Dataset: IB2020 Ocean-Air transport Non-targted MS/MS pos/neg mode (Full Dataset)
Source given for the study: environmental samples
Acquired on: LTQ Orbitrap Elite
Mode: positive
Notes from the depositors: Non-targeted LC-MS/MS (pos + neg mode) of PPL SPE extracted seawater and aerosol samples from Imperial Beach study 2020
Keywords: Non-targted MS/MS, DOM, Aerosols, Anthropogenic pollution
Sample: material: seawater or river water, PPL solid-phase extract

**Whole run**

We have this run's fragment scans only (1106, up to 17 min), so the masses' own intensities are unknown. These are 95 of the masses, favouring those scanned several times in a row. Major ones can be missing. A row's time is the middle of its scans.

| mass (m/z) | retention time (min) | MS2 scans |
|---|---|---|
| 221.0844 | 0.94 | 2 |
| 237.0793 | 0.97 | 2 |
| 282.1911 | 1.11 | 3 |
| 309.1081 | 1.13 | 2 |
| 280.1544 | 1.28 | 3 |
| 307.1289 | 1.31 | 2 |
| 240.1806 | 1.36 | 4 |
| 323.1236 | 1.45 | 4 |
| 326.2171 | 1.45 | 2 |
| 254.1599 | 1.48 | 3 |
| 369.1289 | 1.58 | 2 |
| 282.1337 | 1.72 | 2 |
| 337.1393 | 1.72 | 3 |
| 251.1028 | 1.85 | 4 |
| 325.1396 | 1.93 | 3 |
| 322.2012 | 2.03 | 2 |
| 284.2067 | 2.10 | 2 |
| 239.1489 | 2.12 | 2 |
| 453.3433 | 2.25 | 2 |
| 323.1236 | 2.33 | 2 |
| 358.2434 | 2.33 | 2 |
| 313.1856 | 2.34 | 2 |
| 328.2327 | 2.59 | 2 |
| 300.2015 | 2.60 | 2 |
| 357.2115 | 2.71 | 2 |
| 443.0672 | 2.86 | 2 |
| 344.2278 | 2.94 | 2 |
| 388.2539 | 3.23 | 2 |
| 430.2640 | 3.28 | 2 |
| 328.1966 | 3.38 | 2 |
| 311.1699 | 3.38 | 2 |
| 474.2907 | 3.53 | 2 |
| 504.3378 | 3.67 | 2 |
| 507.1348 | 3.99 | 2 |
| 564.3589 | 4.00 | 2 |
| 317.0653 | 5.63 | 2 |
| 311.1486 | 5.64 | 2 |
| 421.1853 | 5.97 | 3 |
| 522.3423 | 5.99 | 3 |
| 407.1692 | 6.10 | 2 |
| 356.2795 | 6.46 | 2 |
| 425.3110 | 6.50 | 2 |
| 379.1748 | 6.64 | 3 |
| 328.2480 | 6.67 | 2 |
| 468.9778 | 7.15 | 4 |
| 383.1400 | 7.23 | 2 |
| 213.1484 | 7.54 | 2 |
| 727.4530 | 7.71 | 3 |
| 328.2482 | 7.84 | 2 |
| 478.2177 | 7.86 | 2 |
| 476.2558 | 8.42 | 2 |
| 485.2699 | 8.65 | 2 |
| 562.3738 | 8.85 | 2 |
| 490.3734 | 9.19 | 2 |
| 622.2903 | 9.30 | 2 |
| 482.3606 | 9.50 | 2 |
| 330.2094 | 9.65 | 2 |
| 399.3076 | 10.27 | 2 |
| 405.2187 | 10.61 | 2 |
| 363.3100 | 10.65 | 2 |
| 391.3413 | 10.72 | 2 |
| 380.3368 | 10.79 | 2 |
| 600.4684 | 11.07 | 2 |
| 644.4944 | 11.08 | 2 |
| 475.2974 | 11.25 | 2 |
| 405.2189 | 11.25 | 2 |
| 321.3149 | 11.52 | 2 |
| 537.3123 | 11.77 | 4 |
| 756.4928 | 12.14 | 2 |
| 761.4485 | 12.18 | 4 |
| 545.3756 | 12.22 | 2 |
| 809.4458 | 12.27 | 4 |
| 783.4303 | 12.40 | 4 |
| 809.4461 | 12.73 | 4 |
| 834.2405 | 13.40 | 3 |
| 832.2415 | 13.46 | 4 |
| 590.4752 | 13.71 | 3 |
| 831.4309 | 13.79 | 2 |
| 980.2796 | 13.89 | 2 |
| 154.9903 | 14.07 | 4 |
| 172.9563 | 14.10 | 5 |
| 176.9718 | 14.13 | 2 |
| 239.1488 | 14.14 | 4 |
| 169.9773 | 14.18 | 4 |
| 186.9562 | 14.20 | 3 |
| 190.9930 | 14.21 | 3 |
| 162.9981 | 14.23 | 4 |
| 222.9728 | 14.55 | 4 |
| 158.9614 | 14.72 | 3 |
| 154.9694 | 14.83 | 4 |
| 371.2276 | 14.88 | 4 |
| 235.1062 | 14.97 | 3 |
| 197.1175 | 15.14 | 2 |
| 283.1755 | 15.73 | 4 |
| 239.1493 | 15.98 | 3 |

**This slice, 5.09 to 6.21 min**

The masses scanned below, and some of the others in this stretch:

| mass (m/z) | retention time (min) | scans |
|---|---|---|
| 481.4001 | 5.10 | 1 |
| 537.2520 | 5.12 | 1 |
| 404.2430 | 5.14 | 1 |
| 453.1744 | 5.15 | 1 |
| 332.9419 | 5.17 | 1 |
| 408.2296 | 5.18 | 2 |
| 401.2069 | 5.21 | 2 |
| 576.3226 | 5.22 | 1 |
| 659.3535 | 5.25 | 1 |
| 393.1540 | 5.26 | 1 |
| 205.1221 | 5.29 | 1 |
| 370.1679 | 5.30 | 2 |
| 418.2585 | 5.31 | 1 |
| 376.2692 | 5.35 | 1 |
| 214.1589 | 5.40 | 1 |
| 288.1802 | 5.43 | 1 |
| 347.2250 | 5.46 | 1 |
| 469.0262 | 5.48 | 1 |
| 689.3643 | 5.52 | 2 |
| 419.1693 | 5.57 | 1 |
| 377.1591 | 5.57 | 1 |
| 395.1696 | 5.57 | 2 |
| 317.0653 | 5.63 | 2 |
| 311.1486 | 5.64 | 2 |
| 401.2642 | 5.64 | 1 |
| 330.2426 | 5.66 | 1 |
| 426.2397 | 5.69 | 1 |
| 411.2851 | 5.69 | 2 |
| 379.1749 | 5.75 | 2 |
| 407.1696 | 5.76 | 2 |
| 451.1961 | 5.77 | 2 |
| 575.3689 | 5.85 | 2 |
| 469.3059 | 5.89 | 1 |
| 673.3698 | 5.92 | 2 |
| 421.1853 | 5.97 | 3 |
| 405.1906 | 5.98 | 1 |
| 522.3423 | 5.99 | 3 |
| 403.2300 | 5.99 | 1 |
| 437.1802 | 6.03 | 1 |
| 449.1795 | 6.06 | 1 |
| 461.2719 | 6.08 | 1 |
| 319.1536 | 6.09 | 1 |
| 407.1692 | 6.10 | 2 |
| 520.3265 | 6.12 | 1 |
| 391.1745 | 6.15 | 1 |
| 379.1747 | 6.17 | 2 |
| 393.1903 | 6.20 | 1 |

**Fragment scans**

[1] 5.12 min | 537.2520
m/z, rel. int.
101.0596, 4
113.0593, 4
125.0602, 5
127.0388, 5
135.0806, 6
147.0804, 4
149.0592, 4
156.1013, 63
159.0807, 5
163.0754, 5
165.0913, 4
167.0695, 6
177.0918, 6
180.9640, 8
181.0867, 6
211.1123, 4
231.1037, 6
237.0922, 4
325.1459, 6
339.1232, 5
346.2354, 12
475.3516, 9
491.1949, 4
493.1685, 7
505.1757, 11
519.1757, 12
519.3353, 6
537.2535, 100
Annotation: Fragments with one fitting formula: 167.0695 C9H11O3+, 156.1013 C8H14NO2+, 127.0388 C6H7O3+, 113.0593 C6H9O2+, 101.0596 C5H9O2+.

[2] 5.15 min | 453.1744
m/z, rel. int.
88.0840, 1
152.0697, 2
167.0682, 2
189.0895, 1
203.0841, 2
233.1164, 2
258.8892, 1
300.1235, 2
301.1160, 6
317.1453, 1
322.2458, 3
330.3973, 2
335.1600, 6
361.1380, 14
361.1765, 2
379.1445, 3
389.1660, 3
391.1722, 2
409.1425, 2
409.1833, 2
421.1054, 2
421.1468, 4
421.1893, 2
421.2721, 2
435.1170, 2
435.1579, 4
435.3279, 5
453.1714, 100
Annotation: Mass differences fit CH4O to 421.1468, CO2 to 409.1833. Fragments with one fitting formula: 152.0697 C8H10NO2+.

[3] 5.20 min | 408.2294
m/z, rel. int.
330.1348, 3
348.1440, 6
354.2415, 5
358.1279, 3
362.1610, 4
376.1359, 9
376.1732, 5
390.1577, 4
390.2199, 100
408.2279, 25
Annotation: Ion formula probably C23H35ClNO3+. A better scan would help confirm this.

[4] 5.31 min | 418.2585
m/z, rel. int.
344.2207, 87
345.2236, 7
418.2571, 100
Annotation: Ion formula probably C24H36NO5+. Confidence 0.83.
Annotated peaks: 344.2207 = C21H30NO3+ loss of C3H6O2; 418.2571 = C24H36NO5+ precursor

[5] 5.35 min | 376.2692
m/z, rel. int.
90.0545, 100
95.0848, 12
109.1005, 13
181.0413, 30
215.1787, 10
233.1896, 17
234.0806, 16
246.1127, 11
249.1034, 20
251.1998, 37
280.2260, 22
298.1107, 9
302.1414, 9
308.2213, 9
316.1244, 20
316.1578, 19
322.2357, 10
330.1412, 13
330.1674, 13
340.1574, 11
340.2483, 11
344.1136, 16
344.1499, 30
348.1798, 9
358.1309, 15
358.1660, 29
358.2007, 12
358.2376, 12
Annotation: Ion formula probably C19H38NO6+. This ion alone may not settle the call.

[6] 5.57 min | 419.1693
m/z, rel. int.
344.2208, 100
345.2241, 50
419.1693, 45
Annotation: Ion formula probably C22H27O8+. A better scan would help confirm this.

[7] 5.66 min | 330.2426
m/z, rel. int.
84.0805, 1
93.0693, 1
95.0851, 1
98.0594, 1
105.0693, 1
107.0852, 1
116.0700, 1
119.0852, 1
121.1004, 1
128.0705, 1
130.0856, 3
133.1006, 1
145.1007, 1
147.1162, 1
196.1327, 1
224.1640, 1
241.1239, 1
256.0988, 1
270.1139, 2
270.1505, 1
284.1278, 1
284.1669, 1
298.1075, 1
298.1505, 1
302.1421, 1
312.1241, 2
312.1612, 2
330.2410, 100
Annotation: Ion formula probably C21H32NO2+. Confidence 0.59.
Annotated peaks: 84.0805 = C5H10N+; 93.0693 = C7H9+; 95.0851 = C7H11+; 98.0594 = C5H8NO+; 105.0693 = C8H9+; 107.0852 = C8H11+; 116.0700 = C5H10NO2+; 119.0852 = C9H11+; 121.1004 = C9H13+; 128.0705 = C6H10NO2+; 130.0856 = C6H12NO2+; 133.1006 = C10H13+; 145.1007 = C11H13+; 147.1162 = C11H15+; 196.1327 = C11H18NO2+; 224.1640 = C13H22NO2+; 330.2410 = C21H32NO2+ precursor

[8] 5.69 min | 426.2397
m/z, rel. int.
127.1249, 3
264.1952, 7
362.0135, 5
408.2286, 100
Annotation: Likely formula C23H36ClNO4 ([M+H]+, ion C23H37ClNO4+). A better scan would help confirm this. Confidence 0.77.
Candidates for C23H36ClNO4 [M+H]+, with the chance of each: CC(=CCC1CCCC2(CCCC2C(C)C=CC(O)C=C(Cl)CCO)N1)C(=O)O (32%); other (68%)
Annotated peaks: 264.1952 = C16H26NO2+; 408.2286 = C23H35ClNO3+ loss of H2O

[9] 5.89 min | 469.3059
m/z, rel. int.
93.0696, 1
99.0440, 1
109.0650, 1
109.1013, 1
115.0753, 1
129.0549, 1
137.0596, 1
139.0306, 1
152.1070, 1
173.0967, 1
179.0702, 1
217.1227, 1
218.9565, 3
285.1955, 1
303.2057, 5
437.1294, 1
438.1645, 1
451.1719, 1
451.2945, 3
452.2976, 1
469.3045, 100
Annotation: Likely formula C28H40N2O4 ([M+H]+, ion C28H41N2O4+). Confidence 0.72.
Candidates for C28H40N2O4 [M+H]+, with the chance of each: COc1cc(C2C(=O)N(C3CCCCC3)CC(=O)N2CCC2=CCCCC2)ccc1OC(C)C (35%); other (65%)
Annotated peaks: 93.0696 = C7H9+; 99.0440 = C5H7O2+; 109.0650 = C7H9O+; 109.1013 = C8H13+; 115.0753 = C6H11O2+; 129.0549 = C6H9O3+; 137.0596 = C8H9O2+; 152.1070 = C9H14NO+; 179.0702 = C10H11O3+; 285.1955 = C18H25N2O+; 303.2057 = C18H27N2O2+; 451.2945 = C28H39N2O3+ loss of H2O; 469.3045 = C28H41N2O4+ precursor

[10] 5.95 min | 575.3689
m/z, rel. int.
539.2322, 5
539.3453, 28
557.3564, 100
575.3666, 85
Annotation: Mass differences fit H2O to 557.3564, 2 H2O to 539.3453.

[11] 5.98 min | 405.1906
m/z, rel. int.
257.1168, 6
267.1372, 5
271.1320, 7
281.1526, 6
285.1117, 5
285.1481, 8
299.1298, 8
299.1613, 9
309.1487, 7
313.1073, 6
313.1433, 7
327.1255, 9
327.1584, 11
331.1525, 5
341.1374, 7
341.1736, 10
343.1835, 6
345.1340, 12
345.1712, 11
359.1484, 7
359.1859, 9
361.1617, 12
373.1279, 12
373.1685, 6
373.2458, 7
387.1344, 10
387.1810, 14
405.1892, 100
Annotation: Composition C22H29O7+; not identified further. A better scan would help confirm this.

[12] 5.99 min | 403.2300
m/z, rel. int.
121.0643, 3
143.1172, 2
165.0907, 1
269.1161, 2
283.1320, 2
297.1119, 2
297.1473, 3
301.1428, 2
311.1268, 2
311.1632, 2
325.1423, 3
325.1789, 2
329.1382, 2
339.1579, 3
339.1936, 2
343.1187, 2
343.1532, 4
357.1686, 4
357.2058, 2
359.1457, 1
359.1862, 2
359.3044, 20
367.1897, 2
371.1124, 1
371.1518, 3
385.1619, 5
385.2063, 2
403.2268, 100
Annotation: Composition C18H36NaO8+; not identified further. A better scan would help confirm this.

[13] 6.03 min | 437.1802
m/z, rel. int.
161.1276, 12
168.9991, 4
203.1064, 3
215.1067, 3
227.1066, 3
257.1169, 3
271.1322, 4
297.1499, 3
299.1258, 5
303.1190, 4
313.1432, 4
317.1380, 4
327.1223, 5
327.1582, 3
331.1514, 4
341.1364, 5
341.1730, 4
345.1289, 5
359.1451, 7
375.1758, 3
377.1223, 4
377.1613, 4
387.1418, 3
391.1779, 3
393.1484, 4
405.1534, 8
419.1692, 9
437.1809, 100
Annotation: Ion formula probably C22H29O9+.

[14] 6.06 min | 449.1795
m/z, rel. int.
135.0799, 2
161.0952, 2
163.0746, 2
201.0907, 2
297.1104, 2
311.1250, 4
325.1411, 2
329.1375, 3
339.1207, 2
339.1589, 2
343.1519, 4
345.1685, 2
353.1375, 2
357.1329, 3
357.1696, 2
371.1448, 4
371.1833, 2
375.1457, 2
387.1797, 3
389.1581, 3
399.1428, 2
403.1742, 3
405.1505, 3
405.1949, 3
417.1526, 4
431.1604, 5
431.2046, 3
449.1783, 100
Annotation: Ion formula probably C23H29O9+. A better scan would help confirm this. Confidence 0.88.
Annotated peaks: 135.0799 = C9H11O+; 161.0952 = C11H13O+; 163.0746 = C10H11O2+; 201.0907 = C13H13O2+; 297.1104 = C18H17O4+; 325.1411 = C20H21O4+; 329.1375 = C19H21O5+; 339.1207 = C20H19O5+; 343.1519 = C20H23O5+; 345.1685 = C20H25O5+; 353.1375 = C21H21O5+; 371.1833 = C22H27O5+ loss of CH2O4; 389.1581 = C21H25O7+ loss of C2H4O2; 399.1428 = C22H23O7+; 403.1742 = C22H27O7+ loss of CH2O2; 417.1526 = C22H25O8+ loss of CH4O; 449.1783 = C23H29O9+ precursor

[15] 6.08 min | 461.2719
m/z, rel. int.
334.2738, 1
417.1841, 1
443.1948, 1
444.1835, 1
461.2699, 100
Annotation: Composition C21H42NaO9+; not identified further. This ion alone may not settle the call.

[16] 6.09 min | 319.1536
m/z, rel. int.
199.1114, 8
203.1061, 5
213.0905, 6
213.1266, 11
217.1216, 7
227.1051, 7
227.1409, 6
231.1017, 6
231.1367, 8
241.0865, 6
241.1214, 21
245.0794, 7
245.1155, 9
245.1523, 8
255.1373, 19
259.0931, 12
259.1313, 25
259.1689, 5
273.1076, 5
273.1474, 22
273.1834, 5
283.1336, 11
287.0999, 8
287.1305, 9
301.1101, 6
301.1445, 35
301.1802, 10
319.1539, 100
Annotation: Likely formula C18H22O5 ([M+H]+, ion C18H23O5+). Confidence 0.88.
Annotated peaks: 199.1114 = C14H15O+; 203.1061 = C13H15O2+; 213.0905 = C14H13O2+; 213.1266 = C15H17O+; 217.1216 = C14H17O2+; 227.1051 = C15H15O2+ loss of C3H8O3; 231.1367 = C15H19O2+ loss of C3H4O3; 241.1214 = C16H17O2+ loss of C2H6O3; 245.0794 = C14H13O4+ loss of C4H10O; 245.1155 = C15H17O3+ loss of C3H6O2; 245.1523 = C16H21O2+ loss of C2H2O3; 255.1373 = C17H19O2+ loss of CH2O2 + H2O; 259.1313 = C16H19O3+ loss of C2H4O2; 273.1474 = C17H21O3+ loss of CH2O2; 319.1539 = C18H23O5+ precursor

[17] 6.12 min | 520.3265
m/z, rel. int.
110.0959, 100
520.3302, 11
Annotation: Fragments with one fitting formula: 110.0959 C7H12N+. Tentative formulas, best first: C29H46NO7+ 0.82.

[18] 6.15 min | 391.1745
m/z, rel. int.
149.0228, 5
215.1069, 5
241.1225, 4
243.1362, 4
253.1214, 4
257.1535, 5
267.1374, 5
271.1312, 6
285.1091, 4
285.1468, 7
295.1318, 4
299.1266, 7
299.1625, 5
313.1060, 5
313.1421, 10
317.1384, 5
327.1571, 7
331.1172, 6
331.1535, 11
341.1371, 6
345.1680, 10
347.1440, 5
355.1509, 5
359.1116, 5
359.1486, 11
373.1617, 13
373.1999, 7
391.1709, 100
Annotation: Likely formula C21H26O7 ([M+H]+, ion C21H27O7+). Confidence 0.93.
Annotated peaks: 149.0228 = C8H5O3+; 243.1362 = C16H19O2+; 253.1214 = C17H17O2+; 267.1374 = C18H19O2+; 271.1312 = C17H19O3+; 285.1468 = C18H21O3+; 295.1318 = C19H19O3+; 299.1266 = C18H19O4+ loss of C3H8O3; 299.1625 = C19H23O3+ loss of C2H4O4; 313.1060 = C18H17O5+; 313.1421 = C19H21O4+ loss of C2H6O3; 327.1571 = C20H23O4+ loss of CH2O2 + H2O; 341.1371 = C20H21O5+; 345.1680 = C20H25O5+ loss of CH2O2; 391.1709 = C21H27O7+ precursor

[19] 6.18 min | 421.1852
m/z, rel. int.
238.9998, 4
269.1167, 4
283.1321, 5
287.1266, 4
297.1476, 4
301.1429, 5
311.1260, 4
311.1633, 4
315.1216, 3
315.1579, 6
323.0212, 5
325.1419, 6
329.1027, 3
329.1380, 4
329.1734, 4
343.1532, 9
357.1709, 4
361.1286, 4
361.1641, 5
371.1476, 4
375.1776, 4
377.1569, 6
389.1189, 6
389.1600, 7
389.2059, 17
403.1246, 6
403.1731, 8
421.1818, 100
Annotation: Likely formula C22H28O8 ([M+H]+, ion C22H29O8+). Confidence 0.85.
Annotated peaks: 269.1167 = C17H17O3+; 283.1321 = C18H19O3+; 287.1266 = C17H19O4+; 297.1476 = C19H21O3+; 301.1429 = C18H21O4+; 311.1260 = C19H19O4+; 311.1633 = C20H23O3+; 315.1216 = C18H19O5+; 315.1579 = C19H23O4+; 325.1419 = C20H21O4+; 329.1734 = C20H25O4+ loss of C2H4O4; 343.1532 = C20H23O5+ loss of C2H6O3; 371.1476 = C21H23O6+; 375.1776 = C21H27O6+ loss of CH2O2; 377.1569 = C20H25O7+ loss of C2H4O; 403.1731 = C22H27O7+ loss of H2O; 421.1818 = C22H29O8+ precursor

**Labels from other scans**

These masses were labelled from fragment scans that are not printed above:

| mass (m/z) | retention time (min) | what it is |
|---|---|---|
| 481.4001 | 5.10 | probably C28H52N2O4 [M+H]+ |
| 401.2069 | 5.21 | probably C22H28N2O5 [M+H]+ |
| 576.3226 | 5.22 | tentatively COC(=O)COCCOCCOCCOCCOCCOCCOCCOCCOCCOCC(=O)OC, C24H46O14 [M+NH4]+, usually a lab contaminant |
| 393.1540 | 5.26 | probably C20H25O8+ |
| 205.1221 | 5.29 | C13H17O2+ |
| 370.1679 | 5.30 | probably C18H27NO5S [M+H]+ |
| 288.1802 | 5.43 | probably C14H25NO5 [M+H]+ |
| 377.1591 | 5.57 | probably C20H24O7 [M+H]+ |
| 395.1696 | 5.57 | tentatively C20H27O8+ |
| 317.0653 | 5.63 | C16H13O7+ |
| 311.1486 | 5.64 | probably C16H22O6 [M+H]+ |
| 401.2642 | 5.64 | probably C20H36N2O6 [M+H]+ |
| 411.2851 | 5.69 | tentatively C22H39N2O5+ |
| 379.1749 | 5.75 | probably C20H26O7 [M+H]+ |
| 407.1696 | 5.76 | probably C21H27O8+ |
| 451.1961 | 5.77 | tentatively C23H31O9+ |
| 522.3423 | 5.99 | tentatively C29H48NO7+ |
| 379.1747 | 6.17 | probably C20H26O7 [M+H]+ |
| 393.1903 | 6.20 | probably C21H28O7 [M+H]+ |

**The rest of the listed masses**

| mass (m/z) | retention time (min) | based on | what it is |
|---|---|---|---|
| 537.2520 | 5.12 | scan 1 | no label |
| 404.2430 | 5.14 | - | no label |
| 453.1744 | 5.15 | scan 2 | no label |
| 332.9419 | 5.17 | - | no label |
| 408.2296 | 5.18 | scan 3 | tentatively C23H35ClNO3+ |
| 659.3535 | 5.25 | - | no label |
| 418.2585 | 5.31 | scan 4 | tentatively C24H36NO5+ |
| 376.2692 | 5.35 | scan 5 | tentatively C19H38NO6+ |
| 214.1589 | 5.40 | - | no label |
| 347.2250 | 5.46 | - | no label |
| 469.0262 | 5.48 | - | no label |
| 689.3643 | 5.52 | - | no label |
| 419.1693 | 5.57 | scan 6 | tentatively C22H27O8+ |
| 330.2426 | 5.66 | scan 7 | tentatively C21H32NO2+ |
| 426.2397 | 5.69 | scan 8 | probably C23H36ClNO4 [M+H]+ |
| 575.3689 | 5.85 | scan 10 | no label |
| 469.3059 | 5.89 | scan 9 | probably C28H40N2O4 [M+H]+ |
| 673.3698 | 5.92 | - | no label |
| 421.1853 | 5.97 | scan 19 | probably C22H28O8 [M+H]+ |
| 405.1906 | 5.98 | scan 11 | probably C22H29O7+ |
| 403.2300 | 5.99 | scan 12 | probably C18H36NaO8+ |
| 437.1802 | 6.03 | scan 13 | tentatively C22H29O9+ |
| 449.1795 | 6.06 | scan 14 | tentatively C23H29O9+ |
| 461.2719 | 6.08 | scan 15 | probably C21H42NaO9+ |
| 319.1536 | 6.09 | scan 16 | probably C18H22O5 [M+H]+ |
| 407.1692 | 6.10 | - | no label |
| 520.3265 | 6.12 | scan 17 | no label |
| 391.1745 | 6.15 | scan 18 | probably C21H26O7 [M+H]+ |